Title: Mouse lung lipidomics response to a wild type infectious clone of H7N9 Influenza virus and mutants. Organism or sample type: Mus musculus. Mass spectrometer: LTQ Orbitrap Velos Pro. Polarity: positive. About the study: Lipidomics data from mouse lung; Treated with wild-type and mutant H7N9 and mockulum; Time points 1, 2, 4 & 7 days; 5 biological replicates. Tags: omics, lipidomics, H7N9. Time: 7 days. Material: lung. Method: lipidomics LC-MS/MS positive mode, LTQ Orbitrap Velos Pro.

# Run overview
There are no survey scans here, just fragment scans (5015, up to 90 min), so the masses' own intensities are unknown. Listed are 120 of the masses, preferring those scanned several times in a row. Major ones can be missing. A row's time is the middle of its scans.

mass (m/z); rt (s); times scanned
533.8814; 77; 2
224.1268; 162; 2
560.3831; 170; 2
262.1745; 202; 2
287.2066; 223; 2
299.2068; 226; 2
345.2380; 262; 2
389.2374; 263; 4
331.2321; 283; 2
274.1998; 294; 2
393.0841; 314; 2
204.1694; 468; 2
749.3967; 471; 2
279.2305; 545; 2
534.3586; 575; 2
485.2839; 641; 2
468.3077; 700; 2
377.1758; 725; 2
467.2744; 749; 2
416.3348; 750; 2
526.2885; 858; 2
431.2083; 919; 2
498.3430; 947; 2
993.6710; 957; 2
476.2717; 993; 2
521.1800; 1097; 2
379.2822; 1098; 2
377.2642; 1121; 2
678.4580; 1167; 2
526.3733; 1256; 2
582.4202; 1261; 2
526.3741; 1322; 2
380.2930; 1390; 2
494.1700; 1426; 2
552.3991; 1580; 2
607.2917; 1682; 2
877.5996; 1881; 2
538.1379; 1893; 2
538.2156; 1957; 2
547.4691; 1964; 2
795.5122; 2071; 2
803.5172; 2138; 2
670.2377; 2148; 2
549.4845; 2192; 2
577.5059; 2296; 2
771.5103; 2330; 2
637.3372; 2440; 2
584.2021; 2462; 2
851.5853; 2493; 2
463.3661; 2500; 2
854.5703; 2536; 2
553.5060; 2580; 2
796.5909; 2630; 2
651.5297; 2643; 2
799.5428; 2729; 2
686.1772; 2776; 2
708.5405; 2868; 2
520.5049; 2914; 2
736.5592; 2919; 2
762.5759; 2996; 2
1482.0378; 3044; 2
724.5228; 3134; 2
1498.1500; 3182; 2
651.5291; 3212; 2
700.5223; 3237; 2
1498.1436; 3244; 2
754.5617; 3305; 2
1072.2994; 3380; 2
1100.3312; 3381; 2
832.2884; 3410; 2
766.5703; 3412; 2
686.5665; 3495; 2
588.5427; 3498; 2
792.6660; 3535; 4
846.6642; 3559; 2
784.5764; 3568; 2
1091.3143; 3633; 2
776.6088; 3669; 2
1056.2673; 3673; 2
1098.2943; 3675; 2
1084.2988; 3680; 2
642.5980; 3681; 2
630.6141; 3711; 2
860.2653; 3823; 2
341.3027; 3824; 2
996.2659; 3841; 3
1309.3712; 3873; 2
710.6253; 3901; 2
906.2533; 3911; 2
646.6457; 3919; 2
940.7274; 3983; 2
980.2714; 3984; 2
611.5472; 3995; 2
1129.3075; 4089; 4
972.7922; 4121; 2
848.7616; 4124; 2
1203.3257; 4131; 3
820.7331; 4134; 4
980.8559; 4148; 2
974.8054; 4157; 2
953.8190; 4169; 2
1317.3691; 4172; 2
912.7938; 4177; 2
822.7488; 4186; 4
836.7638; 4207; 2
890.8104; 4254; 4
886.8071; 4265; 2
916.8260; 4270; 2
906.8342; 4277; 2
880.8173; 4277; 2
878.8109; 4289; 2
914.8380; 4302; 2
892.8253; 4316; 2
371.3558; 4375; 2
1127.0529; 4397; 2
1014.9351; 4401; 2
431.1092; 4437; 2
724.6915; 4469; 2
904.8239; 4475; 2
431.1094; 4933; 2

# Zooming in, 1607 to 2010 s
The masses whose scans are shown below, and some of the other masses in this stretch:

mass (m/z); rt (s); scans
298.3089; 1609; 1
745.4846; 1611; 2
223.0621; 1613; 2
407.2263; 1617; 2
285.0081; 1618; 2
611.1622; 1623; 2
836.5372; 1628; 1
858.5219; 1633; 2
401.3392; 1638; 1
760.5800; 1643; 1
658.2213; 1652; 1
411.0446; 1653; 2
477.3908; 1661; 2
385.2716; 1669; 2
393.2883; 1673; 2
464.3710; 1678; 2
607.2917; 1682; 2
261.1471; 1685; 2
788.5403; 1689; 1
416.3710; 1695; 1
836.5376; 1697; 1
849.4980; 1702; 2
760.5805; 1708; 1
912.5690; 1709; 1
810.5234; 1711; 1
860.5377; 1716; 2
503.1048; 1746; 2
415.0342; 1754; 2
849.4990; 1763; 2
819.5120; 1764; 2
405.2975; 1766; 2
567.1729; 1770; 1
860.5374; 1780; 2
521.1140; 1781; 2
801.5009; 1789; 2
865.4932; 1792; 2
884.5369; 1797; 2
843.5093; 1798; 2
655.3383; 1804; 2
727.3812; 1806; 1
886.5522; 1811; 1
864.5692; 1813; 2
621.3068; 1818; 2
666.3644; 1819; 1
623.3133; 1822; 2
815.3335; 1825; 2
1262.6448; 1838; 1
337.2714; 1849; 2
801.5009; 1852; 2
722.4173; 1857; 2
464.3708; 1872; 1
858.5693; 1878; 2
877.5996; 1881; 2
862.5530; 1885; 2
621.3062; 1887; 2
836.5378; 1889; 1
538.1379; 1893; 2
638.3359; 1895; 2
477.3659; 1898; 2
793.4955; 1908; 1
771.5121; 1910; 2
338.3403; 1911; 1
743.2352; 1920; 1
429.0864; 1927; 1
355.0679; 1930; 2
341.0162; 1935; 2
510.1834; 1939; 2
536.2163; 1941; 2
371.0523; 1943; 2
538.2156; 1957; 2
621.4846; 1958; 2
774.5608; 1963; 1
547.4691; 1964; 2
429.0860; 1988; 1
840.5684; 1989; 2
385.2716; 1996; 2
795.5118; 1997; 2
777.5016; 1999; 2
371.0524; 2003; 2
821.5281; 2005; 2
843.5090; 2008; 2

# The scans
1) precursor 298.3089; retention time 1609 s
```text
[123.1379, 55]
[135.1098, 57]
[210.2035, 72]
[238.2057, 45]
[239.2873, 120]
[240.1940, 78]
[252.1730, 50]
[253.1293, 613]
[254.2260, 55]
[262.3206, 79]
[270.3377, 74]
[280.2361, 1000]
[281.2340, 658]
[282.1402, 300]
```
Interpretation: Ion formula probably C19H40NO+. Much of the strong signal is not assigned to this ion.

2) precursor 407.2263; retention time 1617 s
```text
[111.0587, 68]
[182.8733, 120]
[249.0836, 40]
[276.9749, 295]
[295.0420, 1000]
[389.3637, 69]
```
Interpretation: Composition C20H39O4S2+; not identified further. This scan alone may not settle the call. Much of the strong signal is not assigned to this ion.

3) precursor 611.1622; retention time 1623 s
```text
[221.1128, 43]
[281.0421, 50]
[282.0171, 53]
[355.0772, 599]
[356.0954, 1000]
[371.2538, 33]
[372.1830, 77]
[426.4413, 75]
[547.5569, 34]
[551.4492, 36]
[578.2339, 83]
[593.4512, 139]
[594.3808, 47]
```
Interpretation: Likely siloxane background ion. This scan alone may not settle the call. Estimated probability 0.93.

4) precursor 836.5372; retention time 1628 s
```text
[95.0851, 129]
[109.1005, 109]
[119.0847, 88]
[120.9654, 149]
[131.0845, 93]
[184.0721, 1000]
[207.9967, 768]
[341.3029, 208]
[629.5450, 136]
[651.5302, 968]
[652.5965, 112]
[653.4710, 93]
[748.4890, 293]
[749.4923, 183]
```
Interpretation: Likely formula C46H78NO10P ([M+H]+, ion C46H79NO10P+). Estimated probability 0.95. Likely class: Glycerophospholipids.
Annotated peaks:
- 95.0851 C7H11+
- 109.1005 C8H13+
- 119.0847 C9H11+
- 131.0845 C10H11+
- 184.0721 C5H15NO4P+
- 341.3029 C21H41O3+
- 629.5450 C41H73O4+
- 653.4710 C34H70O9P+ (C12H9NO lost)
- 748.4890 C42H71NO8P+ (C4H8O2 lost)

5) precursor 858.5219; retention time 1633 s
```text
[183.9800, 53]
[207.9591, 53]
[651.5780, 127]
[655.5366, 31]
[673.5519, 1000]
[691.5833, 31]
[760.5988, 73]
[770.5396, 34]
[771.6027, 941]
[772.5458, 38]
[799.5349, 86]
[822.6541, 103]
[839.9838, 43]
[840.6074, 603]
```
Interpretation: Composition C46H78NNaO10P+; not identified further. This scan alone may not settle the call. Much of the strong signal is not assigned to this ion.

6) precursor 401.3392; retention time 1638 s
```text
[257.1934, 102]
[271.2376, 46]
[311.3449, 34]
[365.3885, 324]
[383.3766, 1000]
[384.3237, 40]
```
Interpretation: Composition C27H45O2+; not identified further. This scan alone may not settle the call. Much of the strong signal is not assigned to this ion.

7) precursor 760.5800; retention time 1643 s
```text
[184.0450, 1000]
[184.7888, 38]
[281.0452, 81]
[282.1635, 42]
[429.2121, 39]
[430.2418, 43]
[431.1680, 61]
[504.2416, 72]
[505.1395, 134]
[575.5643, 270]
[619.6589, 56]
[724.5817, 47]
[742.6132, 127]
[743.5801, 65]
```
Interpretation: Composition C42H83NO8P+; not identified further.

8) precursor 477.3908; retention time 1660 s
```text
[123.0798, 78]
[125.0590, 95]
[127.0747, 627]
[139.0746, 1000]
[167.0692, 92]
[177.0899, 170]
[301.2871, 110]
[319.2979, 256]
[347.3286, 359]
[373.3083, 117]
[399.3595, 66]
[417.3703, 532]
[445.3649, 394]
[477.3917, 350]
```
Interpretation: Composition C30H53O4+; not identified further. Estimated probability 0.99.
Annotated peaks:
- 123.0798 C8H11O+
- 125.0590 C7H9O2+
- 127.0747 C7H11O2+
- 139.0746 C8H11O2+
- 167.0692 C9H11O3+
- 177.0899 C11H13O2+
- 301.2871 C22H37+ (C8H16O4 lost)
- 319.2979 C22H39O+ (C8H14O3 lost)
- 347.3286 C24H43O+ (C6H10O3 lost)
- 373.3083 C25H41O2+ (C5H12O2 lost)
- 399.3595 C28H47O+ (C2H6O3 lost)
- 417.3703 C28H49O2+ (C2H4O2 lost)
- 445.3649 C29H49O3+ (CH4O lost)
- 477.3917 C30H53O4+ precursor

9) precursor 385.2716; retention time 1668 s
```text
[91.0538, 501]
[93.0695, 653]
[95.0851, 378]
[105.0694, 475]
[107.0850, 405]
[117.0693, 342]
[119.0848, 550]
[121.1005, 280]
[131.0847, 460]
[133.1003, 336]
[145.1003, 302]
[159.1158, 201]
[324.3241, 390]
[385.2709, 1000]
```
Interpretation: Composition C25H37O3+; not identified further. Estimated probability 1.00.
Annotated peaks:
- 91.0538 C7H7+
- 93.0695 C7H9+
- 95.0851 C7H11+
- 105.0694 C8H9+
- 107.0850 C8H11+
- 117.0693 C9H9+
- 119.0848 C9H11+
- 121.1005 C9H13+
- 131.0847 C10H11+
- 133.1003 C10H13+
- 145.1003 C11H13+
- 159.1158 C12H15+
- 385.2709 C25H37O3+ precursor

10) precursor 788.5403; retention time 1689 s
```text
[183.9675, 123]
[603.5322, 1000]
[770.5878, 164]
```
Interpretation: Fragments are those of a phosphatidylserine. Mass fits PS 36:2, C42H78NO10P, as [M+H]+.
Annotated peaks:
- 603.5322 C39H71O4+ (C3H8NO6P lost)

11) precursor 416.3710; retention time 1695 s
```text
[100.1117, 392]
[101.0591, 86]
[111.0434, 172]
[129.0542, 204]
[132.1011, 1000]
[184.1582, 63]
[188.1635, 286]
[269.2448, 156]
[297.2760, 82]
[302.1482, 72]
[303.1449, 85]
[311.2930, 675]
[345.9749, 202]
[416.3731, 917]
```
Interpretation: Ion formula probably C24H50NO4+. Estimated probability 0.52.
Annotated peaks:
- 100.1117 C6H14N+
- 101.0591 C5H9O2+
- 111.0434 C6H7O2+
- 129.0542 C6H9O3+
- 132.1011 C6H14NO2+
- 188.1635 C10H22NO2+
- 311.2930 C20H39O2+ (C4H11NO2 lost)
- 416.3731 C24H50NO4+ precursor

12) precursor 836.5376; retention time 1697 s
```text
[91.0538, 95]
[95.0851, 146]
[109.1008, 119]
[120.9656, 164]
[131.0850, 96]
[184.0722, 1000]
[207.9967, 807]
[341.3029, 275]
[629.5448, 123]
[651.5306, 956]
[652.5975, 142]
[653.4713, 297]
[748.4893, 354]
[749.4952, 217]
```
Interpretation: [M+H]+ of PS 40:6, C46H78NO10P. Estimated probability 0.96.
Annotated peaks:
- 91.0538 C7H7+
- 95.0851 C7H11+
- 109.1008 C8H13+
- 131.0850 C10H11+
- 184.0722 C5H15NO4P+
- 341.3029 C21H41O3+
- 629.5448 C41H73O4+
- 652.5975 C44H78NO2+ (C2HO8P lost)
- 653.4713 C34H70O9P+ (C12H9NO lost)
- 748.4893 C42H71NO8P+ (C4H8O2 lost)

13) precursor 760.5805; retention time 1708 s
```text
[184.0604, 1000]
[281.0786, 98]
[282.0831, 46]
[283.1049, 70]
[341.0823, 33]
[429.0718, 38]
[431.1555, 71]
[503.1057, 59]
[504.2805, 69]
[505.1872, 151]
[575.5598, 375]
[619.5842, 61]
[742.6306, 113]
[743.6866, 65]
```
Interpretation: Likely the lipid PC 34:1 (C42H82NO8P, [M+H]+). Estimated probability 0.89.
Annotated peaks:
- 184.0604 C8H10NO4+

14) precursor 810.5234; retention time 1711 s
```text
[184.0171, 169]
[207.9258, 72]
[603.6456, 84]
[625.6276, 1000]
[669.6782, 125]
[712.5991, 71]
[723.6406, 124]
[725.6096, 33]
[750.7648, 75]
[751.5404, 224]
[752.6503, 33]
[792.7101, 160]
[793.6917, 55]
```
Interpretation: Ion formula probably C44H77NO10P+. Much of the strong signal is not assigned to this ion.

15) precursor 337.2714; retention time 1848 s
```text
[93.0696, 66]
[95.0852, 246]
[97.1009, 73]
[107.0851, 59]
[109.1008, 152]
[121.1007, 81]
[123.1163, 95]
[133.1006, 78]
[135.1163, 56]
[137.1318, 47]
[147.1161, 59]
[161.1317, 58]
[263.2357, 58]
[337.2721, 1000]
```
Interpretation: Composition C21H37O3+; not identified further. Estimated probability 1.00.
Annotated peaks:
- 93.0696 C7H9+
- 95.0852 C7H11+
- 97.1009 C7H13+
- 107.0851 C8H11+
- 109.1008 C8H13+
- 121.1007 C9H13+
- 123.1163 C9H15+
- 133.1006 C10H13+
- 135.1163 C10H15+
- 137.1318 C10H17+
- 147.1161 C11H15+ (C10H22O3 lost)
- 161.1317 C12H17+ (C9H20O3 lost)
- 263.2357 C18H31O+ (C3H6O2 lost)
- 337.2721 C21H37O3+ precursor

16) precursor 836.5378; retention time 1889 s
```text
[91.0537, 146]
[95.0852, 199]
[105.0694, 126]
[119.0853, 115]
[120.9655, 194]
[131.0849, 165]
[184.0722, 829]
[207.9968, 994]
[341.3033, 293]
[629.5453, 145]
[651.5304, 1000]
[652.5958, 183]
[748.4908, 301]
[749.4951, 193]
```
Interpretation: Likely formula C46H78NO10P ([M+H]+, ion C46H79NO10P+). Estimated probability 0.96. Likely class: Glycerophospholipids.
Annotated peaks:
- 91.0537 C7H7+
- 95.0852 C7H11+
- 105.0694 C8H9+
- 119.0853 C9H11+
- 131.0849 C10H11+
- 184.0722 C5H15NO4P+
- 341.3033 C21H41O3+
- 629.5453 C41H73O4+
- 748.4908 C42H71NO8P+ (C4H8O2 lost)

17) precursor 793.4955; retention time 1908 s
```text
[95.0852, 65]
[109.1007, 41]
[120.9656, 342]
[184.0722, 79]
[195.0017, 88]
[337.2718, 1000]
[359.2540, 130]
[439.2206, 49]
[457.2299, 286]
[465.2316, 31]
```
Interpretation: Ion formula probably C42H75NaO10P+.
Annotated peaks:
- 95.0852 C7H11+
- 109.1007 C8H13+
- 195.0017 C3H9NaO6P+
- 337.2718 C21H37O3+
- 359.2540 C21H36NaO3+
- 457.2299 C21H39NaO7P+

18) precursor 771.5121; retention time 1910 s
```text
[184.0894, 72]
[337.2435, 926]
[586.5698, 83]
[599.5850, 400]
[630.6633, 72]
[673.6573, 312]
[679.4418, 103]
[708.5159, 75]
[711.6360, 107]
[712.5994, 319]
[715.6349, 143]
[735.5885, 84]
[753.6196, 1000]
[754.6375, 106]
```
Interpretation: Composition C42H76O10P+; not identified further. This scan alone may not settle the call. Much of the strong signal is not assigned to this ion.

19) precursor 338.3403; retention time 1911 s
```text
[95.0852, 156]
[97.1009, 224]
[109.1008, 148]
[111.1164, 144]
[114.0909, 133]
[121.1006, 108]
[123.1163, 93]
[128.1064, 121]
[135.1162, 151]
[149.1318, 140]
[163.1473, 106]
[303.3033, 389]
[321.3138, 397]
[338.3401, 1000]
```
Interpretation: Likely formula C22H43NO ([M+H]+, ion C22H44NO+). Estimated probability 0.97.
Annotated peaks:
- 95.0852 C7H11+
- 97.1009 C7H13+
- 109.1008 C8H13+
- 111.1164 C8H15+
- 114.0909 C6H12NO+
- 121.1006 C9H13+
- 123.1163 C9H15+
- 128.1064 C7H14NO+
- 135.1162 C10H15+
- 149.1318 C11H17+
- 163.1473 C12H19+
- 303.3033 C22H39+ (H2O + NH3 lost)
- 321.3138 C22H41O+ (NH3 lost)
- 338.3401 C22H44NO+ precursor

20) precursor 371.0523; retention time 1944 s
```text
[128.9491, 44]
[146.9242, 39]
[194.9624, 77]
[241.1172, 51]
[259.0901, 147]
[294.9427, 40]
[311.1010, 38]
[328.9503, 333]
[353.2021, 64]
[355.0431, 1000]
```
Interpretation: Likely metal adduct ion. This scan alone may not settle the call. Estimated probability 0.76.

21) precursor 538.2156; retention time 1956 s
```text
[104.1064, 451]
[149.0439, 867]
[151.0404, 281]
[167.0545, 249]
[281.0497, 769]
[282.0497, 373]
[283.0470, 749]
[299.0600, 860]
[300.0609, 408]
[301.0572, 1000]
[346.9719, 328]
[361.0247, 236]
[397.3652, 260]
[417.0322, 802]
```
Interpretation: Fragments with one fitting formula: 149.0439 C5H9O5+, 104.1064 C5H14NO+. Often a marker: 104.1064 (choline); isomers are possible. No confident formula. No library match.

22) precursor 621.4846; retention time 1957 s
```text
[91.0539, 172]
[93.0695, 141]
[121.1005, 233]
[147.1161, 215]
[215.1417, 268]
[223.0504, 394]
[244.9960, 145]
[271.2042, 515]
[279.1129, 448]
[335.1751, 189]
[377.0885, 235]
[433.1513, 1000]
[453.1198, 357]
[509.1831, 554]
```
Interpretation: Fragments with one fitting formula: 147.1161 C11H15+, 121.1005 C9H13+, 93.0695 C7H9+, 91.0539 C7H7+. Often a marker: 91.0539 (benzyl or tropylium); isomers are possible. No confident formula. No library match.

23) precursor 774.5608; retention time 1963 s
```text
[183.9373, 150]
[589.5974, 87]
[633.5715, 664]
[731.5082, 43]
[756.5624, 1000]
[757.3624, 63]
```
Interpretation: Ion formula probably C42H81NO9P+. This scan alone may not settle the call. Much of the strong signal is not assigned to this ion.

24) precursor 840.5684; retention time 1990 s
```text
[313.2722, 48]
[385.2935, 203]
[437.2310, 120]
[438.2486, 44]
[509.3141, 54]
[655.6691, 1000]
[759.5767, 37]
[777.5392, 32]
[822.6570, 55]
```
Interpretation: Ion formula probably C46H83NO10P+. Much of the strong signal is not assigned to this ion.

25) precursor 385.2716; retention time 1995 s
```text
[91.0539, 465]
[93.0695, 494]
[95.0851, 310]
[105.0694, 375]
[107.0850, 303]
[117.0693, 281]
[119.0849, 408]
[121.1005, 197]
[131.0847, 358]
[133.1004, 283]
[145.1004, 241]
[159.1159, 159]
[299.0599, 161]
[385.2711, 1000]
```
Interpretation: Fragments with one fitting formula: 159.1159 C12H15+, 145.1004 C11H13+, 133.1004 C10H13+, 131.0847 C10H11+, 121.1005 C9H13+, 119.0849 C9H11+, 117.0693 C9H9+, 107.0850 C8H11+, 105.0694 C8H9+, 95.0851 C7H11+, 93.0695 C7H9+, 91.0539 C7H7+. Often a marker: 91.0539 (benzyl or tropylium); isomers are possible. No confident formula. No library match. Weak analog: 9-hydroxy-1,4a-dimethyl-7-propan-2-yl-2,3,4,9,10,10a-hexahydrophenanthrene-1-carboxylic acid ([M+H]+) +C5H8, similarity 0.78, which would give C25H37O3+.

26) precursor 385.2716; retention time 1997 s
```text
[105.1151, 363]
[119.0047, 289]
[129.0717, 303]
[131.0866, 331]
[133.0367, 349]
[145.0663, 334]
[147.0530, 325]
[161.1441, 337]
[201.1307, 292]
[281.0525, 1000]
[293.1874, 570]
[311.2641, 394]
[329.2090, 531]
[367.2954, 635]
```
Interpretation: Composition C25H37O3+; not identified further. This scan alone may not settle the call. Much of the strong signal is not assigned to this ion.

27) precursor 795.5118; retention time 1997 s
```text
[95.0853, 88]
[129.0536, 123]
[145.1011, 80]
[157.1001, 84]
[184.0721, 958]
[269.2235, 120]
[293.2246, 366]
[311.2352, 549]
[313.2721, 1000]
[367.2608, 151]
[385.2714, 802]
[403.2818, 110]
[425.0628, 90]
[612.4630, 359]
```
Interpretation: Fragments with one fitting formula: 157.1001 C12H13+, 145.1011 C11H13+, 95.0853 C7H11+. No confident formula. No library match.

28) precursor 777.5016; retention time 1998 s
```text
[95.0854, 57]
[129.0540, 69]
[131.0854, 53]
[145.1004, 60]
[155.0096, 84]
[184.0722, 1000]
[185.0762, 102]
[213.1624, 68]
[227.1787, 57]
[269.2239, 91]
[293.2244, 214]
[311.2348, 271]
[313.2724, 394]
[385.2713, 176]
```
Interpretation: Fragments with one fitting formula: 145.1004 C11H13+, 131.0854 C10H11+, 129.0540 C6H9O3+, 95.0854 C7H11+. No confident formula. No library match.

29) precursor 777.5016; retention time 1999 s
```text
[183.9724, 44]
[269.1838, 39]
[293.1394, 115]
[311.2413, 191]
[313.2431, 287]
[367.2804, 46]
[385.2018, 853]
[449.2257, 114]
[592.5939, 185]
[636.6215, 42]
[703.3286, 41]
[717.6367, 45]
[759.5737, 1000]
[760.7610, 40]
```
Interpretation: Ion formula probably C44H74O9P+. This ion alone may not settle the call. Much of the strong signal is not assigned to this ion.

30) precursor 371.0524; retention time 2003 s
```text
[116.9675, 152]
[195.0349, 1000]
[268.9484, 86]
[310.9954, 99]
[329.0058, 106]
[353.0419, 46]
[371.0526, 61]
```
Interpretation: Likely metal adduct ion. Estimated probability 0.78.

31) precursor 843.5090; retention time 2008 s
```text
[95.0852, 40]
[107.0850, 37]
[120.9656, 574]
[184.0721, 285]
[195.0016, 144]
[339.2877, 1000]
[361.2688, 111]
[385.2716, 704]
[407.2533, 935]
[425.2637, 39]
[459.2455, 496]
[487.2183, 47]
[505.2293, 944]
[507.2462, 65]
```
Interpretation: Likely formula C46H77O10P ([M+Na]+, ion C46H77NaO10P+). Estimated probability 0.87.
Annotated peaks:
- 95.0852 C7H11+
- 195.0016 C3H9NaO6P+
- 339.2877 C21H39O3+
- 361.2688 C21H38NaO3+
- 385.2716 C25H37O3+
- 459.2455 C21H41NaO7P+
- 487.2183 C25H37NaO6P+
- 505.2293 C25H39NaO7P+

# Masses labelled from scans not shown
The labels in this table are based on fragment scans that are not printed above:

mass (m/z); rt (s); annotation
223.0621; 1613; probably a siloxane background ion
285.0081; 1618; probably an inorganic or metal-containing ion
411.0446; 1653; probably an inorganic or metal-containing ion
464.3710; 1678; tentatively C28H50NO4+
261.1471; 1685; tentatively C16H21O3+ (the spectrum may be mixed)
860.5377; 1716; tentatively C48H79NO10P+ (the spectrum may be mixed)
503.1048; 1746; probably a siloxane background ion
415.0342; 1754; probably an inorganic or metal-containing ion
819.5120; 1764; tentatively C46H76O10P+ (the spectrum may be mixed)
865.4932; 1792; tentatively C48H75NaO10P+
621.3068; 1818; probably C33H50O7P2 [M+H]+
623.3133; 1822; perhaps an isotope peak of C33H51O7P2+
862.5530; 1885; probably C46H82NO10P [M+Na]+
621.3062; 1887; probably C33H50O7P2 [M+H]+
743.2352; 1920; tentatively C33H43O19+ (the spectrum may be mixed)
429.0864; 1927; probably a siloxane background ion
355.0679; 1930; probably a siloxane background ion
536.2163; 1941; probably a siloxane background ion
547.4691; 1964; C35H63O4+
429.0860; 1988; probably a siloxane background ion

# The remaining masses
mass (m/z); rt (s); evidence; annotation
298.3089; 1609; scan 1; tentatively C19H40NO+ (the spectrum may be mixed)
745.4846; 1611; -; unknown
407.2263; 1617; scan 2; probably C20H39O4S2+ (the spectrum may be mixed)
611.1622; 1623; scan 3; probably a siloxane background ion
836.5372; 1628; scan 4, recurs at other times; probably C46H78NO10P [M+H]+ (perhaps background, or a peak's tail)
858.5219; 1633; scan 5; probably C46H78NNaO10P+ (the spectrum may be mixed)
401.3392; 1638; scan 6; probably C27H45O2+ (the spectrum may be mixed)
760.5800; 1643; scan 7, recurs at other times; probably C42H83NO8P+ (perhaps background, or a peak's tail)
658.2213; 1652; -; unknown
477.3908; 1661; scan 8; C30H53O4+
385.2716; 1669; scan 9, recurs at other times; C25H37O3+ (perhaps background, or a peak's tail)
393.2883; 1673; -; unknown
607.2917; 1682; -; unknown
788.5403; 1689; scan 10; PS 36:2, C42H78NO10P [M+H]+
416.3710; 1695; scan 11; tentatively C24H50NO4+
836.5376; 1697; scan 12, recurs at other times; PS 40:6, C46H78NO10P [M+H]+ (perhaps background, or a peak's tail)
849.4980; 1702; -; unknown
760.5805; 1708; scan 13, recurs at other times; likely PC 34:1, C42H82NO8P [M+H]+ (perhaps background, or a peak's tail)
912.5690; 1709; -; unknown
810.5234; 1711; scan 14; tentatively C44H77NO10P+ (the spectrum may be mixed)
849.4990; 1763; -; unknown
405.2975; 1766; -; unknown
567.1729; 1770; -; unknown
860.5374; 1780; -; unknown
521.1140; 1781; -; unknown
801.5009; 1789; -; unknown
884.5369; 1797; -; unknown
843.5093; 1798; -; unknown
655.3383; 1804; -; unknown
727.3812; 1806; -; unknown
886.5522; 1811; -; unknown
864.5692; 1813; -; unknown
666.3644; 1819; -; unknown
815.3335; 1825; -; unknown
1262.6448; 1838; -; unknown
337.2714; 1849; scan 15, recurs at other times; C21H37O3+ (perhaps background, or a peak's tail)
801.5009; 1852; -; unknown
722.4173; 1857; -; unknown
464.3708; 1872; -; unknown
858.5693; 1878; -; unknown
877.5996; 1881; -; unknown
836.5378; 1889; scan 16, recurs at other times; probably C46H78NO10P [M+H]+ (perhaps background, or a peak's tail)
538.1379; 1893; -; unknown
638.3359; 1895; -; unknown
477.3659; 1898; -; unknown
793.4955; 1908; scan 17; tentatively C42H75NaO10P+
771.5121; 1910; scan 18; probably C42H76O10P+ (the spectrum may be mixed)
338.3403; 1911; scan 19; probably C22H43NO [M+H]+
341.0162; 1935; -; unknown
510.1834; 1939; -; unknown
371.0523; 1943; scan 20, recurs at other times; probably a metal adduct ion (perhaps background, or a peak's tail)
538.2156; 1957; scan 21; unknown
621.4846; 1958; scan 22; unknown
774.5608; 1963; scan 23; tentatively C42H81NO9P+ (the spectrum may be mixed)
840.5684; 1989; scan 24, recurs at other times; tentatively C46H83NO10P+ (the spectrum may be mixed) (perhaps background, or a peak's tail)
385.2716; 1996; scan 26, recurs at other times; probably C25H37O3+ (the spectrum may be mixed) (perhaps background, or a peak's tail)
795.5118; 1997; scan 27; unknown
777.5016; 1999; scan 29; tentatively C44H74O9P+ (the spectrum may be mixed)
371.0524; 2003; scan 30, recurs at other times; probably a metal adduct ion (perhaps background, or a peak's tail)
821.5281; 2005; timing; probably [M+H]+ of the molecule that gives 843.5090 (C46H77O10P)
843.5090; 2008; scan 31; probably C46H77O10P [M+Na]+

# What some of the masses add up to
- At 2008 s, 2 masses probably come from one molecule, C46H77O10P: 843.5090 [M+Na]+ and 821.5281 [M+H]+.